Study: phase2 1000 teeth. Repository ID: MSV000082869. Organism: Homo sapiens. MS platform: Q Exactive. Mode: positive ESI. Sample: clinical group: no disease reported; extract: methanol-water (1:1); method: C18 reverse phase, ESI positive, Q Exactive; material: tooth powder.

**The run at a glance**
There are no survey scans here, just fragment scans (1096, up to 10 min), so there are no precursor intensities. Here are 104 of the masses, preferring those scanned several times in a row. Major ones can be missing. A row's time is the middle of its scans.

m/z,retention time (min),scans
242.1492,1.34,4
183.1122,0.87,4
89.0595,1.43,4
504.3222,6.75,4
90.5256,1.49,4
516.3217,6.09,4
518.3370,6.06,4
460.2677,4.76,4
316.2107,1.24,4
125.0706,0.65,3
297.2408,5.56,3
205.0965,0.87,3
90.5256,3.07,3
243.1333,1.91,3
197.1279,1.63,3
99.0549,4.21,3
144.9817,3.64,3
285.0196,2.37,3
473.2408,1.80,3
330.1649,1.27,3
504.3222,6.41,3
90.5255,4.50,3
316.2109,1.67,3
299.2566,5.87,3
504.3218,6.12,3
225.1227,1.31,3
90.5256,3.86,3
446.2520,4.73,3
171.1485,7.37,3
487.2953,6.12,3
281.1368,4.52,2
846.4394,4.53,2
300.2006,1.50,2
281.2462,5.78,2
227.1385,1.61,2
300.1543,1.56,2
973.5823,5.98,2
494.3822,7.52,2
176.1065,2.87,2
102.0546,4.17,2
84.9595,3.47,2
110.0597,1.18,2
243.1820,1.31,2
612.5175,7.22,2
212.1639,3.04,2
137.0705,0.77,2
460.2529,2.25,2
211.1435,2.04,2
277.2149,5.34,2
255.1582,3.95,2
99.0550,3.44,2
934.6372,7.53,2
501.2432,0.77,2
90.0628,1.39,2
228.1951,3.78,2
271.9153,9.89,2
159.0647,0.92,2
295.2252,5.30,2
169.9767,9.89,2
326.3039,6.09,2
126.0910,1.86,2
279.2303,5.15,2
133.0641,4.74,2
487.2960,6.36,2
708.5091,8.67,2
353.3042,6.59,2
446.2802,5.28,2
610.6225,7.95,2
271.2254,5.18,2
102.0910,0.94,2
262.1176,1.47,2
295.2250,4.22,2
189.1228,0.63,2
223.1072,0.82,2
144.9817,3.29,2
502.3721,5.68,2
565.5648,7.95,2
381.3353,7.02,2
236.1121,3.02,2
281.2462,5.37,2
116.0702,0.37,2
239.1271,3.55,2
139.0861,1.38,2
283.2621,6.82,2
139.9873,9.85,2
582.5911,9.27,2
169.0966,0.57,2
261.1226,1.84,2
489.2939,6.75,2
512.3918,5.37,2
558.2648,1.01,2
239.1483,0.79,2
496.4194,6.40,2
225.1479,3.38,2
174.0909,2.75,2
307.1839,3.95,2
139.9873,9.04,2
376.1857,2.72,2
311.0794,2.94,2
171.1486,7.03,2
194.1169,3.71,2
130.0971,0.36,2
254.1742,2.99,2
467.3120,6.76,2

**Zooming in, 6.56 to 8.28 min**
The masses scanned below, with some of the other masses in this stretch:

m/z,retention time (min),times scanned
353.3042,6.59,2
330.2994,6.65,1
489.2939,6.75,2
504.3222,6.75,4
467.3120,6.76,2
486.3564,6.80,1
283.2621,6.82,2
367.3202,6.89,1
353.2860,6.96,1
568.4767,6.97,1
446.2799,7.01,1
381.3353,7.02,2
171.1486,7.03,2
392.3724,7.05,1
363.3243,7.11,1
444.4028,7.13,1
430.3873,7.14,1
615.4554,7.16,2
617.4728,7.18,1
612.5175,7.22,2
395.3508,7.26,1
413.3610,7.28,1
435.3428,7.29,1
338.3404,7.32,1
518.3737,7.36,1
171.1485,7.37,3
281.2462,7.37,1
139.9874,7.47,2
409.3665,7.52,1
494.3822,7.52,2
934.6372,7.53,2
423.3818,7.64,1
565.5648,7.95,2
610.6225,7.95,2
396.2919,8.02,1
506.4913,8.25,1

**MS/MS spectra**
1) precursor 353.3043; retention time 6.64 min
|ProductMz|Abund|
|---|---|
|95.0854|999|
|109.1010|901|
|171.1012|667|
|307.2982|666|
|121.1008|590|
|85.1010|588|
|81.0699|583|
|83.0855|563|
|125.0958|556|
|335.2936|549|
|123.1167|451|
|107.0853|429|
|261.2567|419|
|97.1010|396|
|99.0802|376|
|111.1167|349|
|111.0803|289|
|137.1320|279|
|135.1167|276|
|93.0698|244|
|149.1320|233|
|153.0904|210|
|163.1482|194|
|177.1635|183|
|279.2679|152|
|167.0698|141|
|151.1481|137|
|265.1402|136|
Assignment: Level 3: related to the [M+H]+ ion of Lactobacillic acid, CCCCCCC1CC1CCCCCCCCCC(=O)O, with +C3H4O (+56.0262 Da). Likely C22H40O3, observed as [M+H]+. The link is tentative.
Fragment ions: 81.0699 C6H9+; 83.0855 C6H11+; 85.1010 C6H13+; 93.0698 C7H9+; 95.0854 C7H11+; 97.1010 C7H13+; 107.0853 C8H11+; 109.1010 C8H13+; 111.0803 C7H11O+; 111.1167 C8H15+; 121.1008 C9H13+; 123.1167 C9H15+; 125.0958 C8H13O+; 135.1167 C10H15+; 137.1320 C10H17+; 149.1320 C11H17+; 151.1481 C11H19+; 153.0904 C9H13O2+; 163.1482 C12H19+ (C10H22O3 lost); 171.1012 C9H15O3+ (C13H26 lost); 177.1635 C13H21+ (C9H20O3 lost); 261.2567 C19H33+ (C3H8O3 lost); 279.2679 C19H35O+ (C3H6O2 lost); 335.2936 C22H39O2+ (H2O lost)

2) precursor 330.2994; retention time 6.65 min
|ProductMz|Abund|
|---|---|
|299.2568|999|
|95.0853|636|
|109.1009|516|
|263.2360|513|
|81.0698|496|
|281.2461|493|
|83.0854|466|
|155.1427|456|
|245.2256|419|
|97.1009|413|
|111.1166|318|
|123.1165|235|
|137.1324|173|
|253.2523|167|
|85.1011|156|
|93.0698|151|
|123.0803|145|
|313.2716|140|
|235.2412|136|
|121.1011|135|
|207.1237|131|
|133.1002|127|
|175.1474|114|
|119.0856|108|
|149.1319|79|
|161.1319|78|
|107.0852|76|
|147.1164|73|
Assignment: Ion formula C19H40NO3+; adduct and structure open.
Fragment ions: 81.0698 C6H9+; 83.0854 C6H11+; 85.1011 C6H13+; 93.0698 C7H9+; 95.0853 C7H11+; 97.1009 C7H13+; 107.0852 C8H11+; 109.1009 C8H13+; 111.1166 C8H15+; 119.0856 C9H11+; 121.1011 C9H13+; 123.0803 C8H11O+; 123.1165 C9H15+; 133.1002 C10H13+; 137.1324 C10H17+; 147.1164 C11H15+; 149.1319 C11H17+; 155.1427 C10H19O+ (C9H21NO2 lost); 161.1319 C12H17+; 175.1474 C13H19+; 235.2412 C17H31+; 245.2256 C18H29+; 253.2523 C17H33O+ (C2H7NO2 lost); 263.2360 C18H31O+; 281.2461 C18H33O2+; 299.2568 C18H35O3+ (CH5N lost); 313.2716 C19H37O3+ (NH3 lost)

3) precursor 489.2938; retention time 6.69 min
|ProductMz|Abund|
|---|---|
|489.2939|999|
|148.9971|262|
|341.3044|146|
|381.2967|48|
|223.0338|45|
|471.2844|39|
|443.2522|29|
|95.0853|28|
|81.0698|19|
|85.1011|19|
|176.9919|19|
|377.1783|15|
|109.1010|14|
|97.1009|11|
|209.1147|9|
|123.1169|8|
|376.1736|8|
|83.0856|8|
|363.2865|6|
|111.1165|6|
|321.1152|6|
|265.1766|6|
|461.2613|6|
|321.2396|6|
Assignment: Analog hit: LPA 18:0 | [M+Na]+ | delta +28.0313 | +C2H4. Formula C23H47O7P, [M+Na]+. Suggests C2H4 more (chain two carbons longer, or two methyls). The formula is firmer than the structure.
Fragment ions: 85.1011 C6H13+; 95.0853 C7H11+; 97.1009 C7H13+; 109.1010 C8H13+; 123.1169 C9H15+; 148.9971 C2H7NaO4P+; 176.9919 C3H7NaO5P+; 223.0338 C5H13NaO6P+; 341.3044 C21H41O3+ (C2H6NaO4P lost); 363.2865 C21H40NaO3+ (C2H7O4P lost); 381.2967 C21H42NaO4+ (C2H5O3P lost); 443.2522 C21H41NaO6P+ (C2H6O lost); 461.2613 C21H43NaO7P+ (C2H4 lost); 471.2844 C23H45NaO6P+ (H2O lost); 489.2939 C23H47NaO7P+ (precursor)

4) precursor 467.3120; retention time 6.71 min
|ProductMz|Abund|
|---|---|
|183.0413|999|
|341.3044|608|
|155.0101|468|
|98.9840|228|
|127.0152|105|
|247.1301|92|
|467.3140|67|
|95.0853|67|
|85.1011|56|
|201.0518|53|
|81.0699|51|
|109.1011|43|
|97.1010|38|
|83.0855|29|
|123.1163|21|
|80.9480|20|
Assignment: Appears at about the same time as scan 3, and the two masses fit one molecule, C23H47O7P, as [M+Na]+ there and [M+H]+ here. So this ion is probably C23H48O7P+.
Fragment ions: 81.0699 C6H9+; 85.1011 C6H13+; 95.0853 C7H11+; 98.9840 H4O4P+; 109.1011 C8H13+; 127.0152 C2H8O4P+; 155.0101 C3H8O5P+; 183.0413 C5H12O5P+; 201.0518 C5H14O6P+; 341.3044 C21H41O3+ (C2H7O4P lost); 467.3140 C23H48O7P+ (precursor)
Ranked candidates for C23H47O7P [M+H]+: CCCCCCCCCCCCCCCCCC(=O)OCC(O)COP(=O)(O)OCC (in silico) (0.20); not listed (0.80)

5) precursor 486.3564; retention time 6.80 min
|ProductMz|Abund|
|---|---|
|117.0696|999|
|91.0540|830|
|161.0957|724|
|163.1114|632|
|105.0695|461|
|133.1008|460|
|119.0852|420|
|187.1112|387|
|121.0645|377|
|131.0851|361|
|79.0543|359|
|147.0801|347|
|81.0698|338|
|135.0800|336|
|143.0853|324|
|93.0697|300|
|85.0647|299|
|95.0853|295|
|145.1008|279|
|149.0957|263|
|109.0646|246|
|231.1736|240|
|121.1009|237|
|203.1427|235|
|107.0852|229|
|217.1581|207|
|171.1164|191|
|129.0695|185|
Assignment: Tentative composition C30H48NO4+.
Fragment ions: 79.0543 C6H7+; 81.0698 C6H9+; 85.0647 C5H9O+; 91.0540 C7H7+; 93.0697 C7H9+; 95.0853 C7H11+; 105.0695 C8H9+; 107.0852 C8H11+; 109.0646 C7H9O+; 117.0696 C9H9+; 119.0852 C9H11+; 121.0645 C8H9O+; 121.1009 C9H13+; 129.0695 C10H9+; 131.0851 C10H11+; 133.1008 C10H13+; 135.0800 C9H11O+; 143.0853 C11H11+; 145.1008 C11H13+; 147.0801 C10H11O+; 149.0957 C10H13O+; 161.0957 C11H13O+; 163.1114 C11H15O+; 171.1164 C13H15+; 187.1112 C13H15O+; 203.1427 C14H19O+; 217.1581 C15H21O+; 231.1736 C16H23O+

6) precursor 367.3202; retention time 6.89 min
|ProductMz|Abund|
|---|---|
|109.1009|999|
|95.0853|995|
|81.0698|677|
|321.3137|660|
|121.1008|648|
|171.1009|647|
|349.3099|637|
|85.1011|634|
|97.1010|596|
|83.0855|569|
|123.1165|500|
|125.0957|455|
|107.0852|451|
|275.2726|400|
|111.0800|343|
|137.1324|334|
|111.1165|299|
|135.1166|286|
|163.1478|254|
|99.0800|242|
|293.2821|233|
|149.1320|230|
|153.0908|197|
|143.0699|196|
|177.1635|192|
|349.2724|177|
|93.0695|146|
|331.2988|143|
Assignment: [M+H-H2O]+ of MG 20:1, C23H44O4.
Fragment ions: 81.0698 C6H9+; 83.0855 C6H11+; 85.1011 C6H13+; 93.0695 C7H9+; 95.0853 C7H11+; 97.1010 C7H13+; 99.0800 C6H11O+; 107.0852 C8H11+; 109.1009 C8H13+; 111.0800 C7H11O+; 111.1165 C8H15+; 121.1008 C9H13+; 123.1165 C9H15+; 125.0957 C8H13O+; 135.1166 C10H15+; 137.1324 C10H17+; 143.0699 C7H11O3+; 149.1320 C11H17+; 153.0908 C9H13O2+; 163.1478 C12H19+; 171.1009 C9H15O3+ (C14H28 lost); 177.1635 C13H21+ (C10H22O3 lost); 275.2726 C20H35+ (C3H8O3 lost); 293.2821 C20H37O+ (C3H6O2 lost); 321.3137 C22H41O+ (CH2O2 lost); 331.2988 C23H39O+ (2 H2O lost); 349.3099 C23H41O2+ (H2O lost)

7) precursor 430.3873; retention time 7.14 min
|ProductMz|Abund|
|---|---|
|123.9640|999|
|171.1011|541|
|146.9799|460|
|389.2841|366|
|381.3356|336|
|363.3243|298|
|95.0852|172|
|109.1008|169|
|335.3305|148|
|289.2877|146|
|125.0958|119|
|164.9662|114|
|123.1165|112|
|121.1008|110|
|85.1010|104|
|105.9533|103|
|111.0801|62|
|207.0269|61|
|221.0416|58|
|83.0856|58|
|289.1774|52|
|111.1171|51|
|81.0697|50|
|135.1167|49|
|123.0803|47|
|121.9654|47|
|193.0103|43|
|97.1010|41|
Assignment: Ion formula C25H52NO4+; adduct and structure open. A better scan would help confirm this.

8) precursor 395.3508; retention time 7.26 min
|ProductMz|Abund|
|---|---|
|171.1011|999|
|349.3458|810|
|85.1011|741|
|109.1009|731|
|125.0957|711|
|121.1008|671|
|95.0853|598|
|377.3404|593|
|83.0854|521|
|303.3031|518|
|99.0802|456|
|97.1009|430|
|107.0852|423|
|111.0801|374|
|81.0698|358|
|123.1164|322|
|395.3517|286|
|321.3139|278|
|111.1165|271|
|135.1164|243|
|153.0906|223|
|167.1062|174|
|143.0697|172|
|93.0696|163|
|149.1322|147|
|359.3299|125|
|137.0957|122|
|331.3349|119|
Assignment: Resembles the [M+H]+ spectrum of FA 22:1 (m/z 339.3258); the precursor differs by +C3H4O. Ion C25H47O3+, neutral C25H46O3. The link is tentative.
Fragment ions: 81.0698 C6H9+; 83.0854 C6H11+; 85.1011 C6H13+; 93.0696 C7H9+; 95.0853 C7H11+; 97.1009 C7H13+; 99.0802 C6H11O+; 107.0852 C8H11+; 109.1009 C8H13+; 111.0801 C7H11O+; 111.1165 C8H15+; 121.1008 C9H13+; 123.1164 C9H15+; 125.0957 C8H13O+; 135.1164 C10H15+; 137.0957 C9H13O+; 149.1322 C11H17+; 153.0906 C9H13O2+; 167.1062 C10H15O2+; 303.3031 C22H39+ (C3H8O3 lost); 321.3139 C22H41O+ (C3H6O2 lost); 359.3299 C25H43O+ (2 H2O lost); 377.3404 C25H45O2+ (H2O lost); 395.3517 C25H47O3+ (precursor)

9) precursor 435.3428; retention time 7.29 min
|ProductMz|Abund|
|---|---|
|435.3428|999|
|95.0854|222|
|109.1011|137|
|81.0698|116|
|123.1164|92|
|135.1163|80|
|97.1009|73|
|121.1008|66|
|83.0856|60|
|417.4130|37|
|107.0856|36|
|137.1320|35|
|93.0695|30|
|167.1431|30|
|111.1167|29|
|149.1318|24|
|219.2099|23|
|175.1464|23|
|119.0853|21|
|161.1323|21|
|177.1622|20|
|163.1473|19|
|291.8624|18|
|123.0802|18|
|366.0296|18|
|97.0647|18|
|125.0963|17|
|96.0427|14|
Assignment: C25H48NaO4+; most likely C25H48O4 as [M+Na]+. No structure assigned. Another ion of the same compound would help confirm this.
Fragment ions: 81.0698 C6H9+; 83.0856 C6H11+; 93.0695 C7H9+; 95.0854 C7H11+; 97.0647 C6H9O+; 97.1009 C7H13+; 107.0856 C8H11+; 109.1011 C8H13+; 111.1167 C8H15+; 119.0853 C9H11+; 121.1008 C9H13+; 123.0802 C8H11O+; 123.1164 C9H15+; 125.0963 C8H13O+; 135.1163 C10H15+; 137.1320 C10H17+; 149.1318 C11H17+; 161.1323 C12H17+; 163.1473 C12H19+; 167.1431 C11H19O+; 219.2099 C16H27+; 435.3428 C25H48NaO4+ (precursor)

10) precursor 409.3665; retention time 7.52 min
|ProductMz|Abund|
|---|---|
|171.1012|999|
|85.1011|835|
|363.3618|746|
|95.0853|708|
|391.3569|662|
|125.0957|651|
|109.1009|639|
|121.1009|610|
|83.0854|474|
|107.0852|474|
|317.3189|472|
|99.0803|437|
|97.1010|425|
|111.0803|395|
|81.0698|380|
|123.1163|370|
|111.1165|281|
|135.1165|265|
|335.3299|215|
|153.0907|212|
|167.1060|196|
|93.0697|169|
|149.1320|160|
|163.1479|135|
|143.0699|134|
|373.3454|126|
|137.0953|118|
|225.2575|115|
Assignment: Ion formula C26H49O3+; adduct and structure open.
Fragment ions: 81.0698 C6H9+; 83.0854 C6H11+; 85.1011 C6H13+; 93.0697 C7H9+; 95.0853 C7H11+; 97.1010 C7H13+; 99.0803 C6H11O+; 107.0852 C8H11+; 109.1009 C8H13+; 111.0803 C7H11O+; 111.1165 C8H15+; 121.1009 C9H13+; 123.1163 C9H15+; 125.0957 C8H13O+; 135.1165 C10H15+; 137.0953 C9H13O+; 143.0699 C7H11O3+; 149.1320 C11H17+; 153.0907 C9H13O2+; 163.1479 C12H19+; 167.1060 C10H15O2+; 171.1012 C9H15O3+; 225.2575 C16H33+ (C10H16O3 lost); 317.3189 C23H41+ (C3H8O3 lost); 335.3299 C23H43O+ (C3H6O2 lost); 363.3618 C25H47O+ (CH2O2 lost); 373.3454 C26H45O+ (2 H2O lost); 391.3569 C26H47O2+ (H2O lost)

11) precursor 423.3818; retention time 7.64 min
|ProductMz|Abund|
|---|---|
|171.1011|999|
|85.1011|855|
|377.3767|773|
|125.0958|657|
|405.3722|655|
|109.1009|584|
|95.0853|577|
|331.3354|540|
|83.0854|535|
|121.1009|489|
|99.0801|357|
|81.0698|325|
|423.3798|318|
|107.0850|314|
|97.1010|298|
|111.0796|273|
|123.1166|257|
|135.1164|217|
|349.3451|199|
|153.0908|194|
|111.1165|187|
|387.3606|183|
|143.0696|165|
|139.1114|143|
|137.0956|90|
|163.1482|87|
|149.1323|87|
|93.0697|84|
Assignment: Ion formula C27H51O3+; adduct and structure open.
Fragment ions: 81.0698 C6H9+; 83.0854 C6H11+; 85.1011 C6H13+; 93.0697 C7H9+; 95.0853 C7H11+; 97.1010 C7H13+; 99.0801 C6H11O+; 107.0850 C8H11+; 109.1009 C8H13+; 111.0796 C7H11O+; 111.1165 C8H15+; 121.1009 C9H13+; 123.1166 C9H15+; 125.0958 C8H13O+; 135.1164 C10H15+; 137.0956 C9H13O+; 139.1114 C9H15O+; 143.0696 C7H11O3+; 149.1323 C11H17+; 153.0908 C9H13O2+; 163.1482 C12H19+; 171.1011 C9H15O3+; 331.3354 C24H43+ (C3H8O3 lost); 349.3451 C24H45O+ (C3H6O2 lost); 377.3767 C26H49O+ (CH2O2 lost); 387.3606 C27H47O+ (2 H2O lost); 405.3722 C27H49O2+ (H2O lost); 423.3798 C27H51O3+ (precursor)

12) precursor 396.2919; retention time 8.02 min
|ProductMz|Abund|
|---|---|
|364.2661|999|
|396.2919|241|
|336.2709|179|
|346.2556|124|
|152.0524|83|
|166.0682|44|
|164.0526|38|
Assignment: C23H42NO2S+; most likely C23H41NO2S as [M+H]+. No structure assigned.
Fragment ions: 152.0524 C8H10NS+; 166.0682 C9H12NS+; 336.2709 C21H38NS+ (C2H4O2 lost); 346.2556 C22H36NS+; 364.2661 C22H38NOS+ (CH4O lost); 396.2919 C23H42NO2S+ (precursor)

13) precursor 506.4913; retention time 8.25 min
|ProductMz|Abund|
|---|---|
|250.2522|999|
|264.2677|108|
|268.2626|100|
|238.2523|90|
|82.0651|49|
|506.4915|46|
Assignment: Ion formula C33H64NO2+; adduct and structure open.
Fragment ions: 82.0651 C5H8N+; 238.2523 C16H32N+; 250.2522 C17H32N+; 264.2677 C18H34N+; 268.2626 C17H34NO+; 506.4915 C33H64NO2+ (precursor)

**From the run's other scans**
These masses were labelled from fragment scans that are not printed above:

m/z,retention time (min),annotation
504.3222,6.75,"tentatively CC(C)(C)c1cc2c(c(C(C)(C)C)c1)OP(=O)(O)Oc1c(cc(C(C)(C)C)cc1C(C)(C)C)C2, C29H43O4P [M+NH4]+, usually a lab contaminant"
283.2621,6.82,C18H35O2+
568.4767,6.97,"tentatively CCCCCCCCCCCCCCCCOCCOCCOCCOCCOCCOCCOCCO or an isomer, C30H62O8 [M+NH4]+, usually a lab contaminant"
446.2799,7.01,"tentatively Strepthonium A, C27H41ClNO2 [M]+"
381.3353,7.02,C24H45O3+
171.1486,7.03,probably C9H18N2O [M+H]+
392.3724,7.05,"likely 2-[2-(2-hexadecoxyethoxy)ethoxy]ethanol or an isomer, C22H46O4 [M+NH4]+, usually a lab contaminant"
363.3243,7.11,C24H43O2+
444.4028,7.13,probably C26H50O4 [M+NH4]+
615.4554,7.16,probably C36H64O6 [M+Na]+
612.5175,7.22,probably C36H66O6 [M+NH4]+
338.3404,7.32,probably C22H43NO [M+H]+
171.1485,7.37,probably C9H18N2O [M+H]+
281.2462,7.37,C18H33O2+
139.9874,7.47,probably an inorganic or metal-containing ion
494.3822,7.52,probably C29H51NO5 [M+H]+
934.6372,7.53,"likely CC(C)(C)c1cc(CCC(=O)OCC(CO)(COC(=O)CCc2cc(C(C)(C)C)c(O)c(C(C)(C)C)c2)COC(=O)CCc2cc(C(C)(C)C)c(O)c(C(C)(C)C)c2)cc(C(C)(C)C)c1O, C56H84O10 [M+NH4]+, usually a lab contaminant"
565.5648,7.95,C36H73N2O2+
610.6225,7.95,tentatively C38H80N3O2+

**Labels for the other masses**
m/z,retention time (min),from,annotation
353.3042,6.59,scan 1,probably C22H40O3 [M+H]+
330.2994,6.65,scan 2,C19H40NO3+
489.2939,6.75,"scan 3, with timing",probably [M+Na]+ of the molecule that gives 467.3120 (C23H47O7P)
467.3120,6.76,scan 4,probably C23H47O7P [M+H]+
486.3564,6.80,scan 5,tentatively C30H48NO4+
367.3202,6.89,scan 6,"MG 20:1, C23H44O4 [M+H-H2O]+"
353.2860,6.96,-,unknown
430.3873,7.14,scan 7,probably C25H52NO4+
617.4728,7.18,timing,probably [M+Na]+ of the molecule that gives 612.5175 (C36H66O6)
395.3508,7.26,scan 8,probably C25H46O3 [M+H]+
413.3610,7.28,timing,probably [M+H]+ of the molecule that gives 435.3428 (C25H48O4)
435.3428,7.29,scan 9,probably C25H48O4 [M+Na]+
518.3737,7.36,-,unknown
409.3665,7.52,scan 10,C26H49O3+
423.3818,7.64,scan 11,C27H51O3+
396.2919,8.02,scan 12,probably C23H41NO2S [M+H]+
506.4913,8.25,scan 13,C33H64NO2+

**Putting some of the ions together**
- At 6.76 min, 2 masses probably come from one molecule, C23H47O7P: 467.3120 [M+H]+ and 489.2939 [M+Na]+.
- At 7.22 min, 2 masses probably come from one molecule, C36H66O6: 612.5175 [M+NH4]+ and 617.4728 [M+Na]+.
- At 7.29 min, 2 masses probably come from one molecule, C25H48O4: 435.3428 [M+Na]+ and 413.3610 [M+H]+.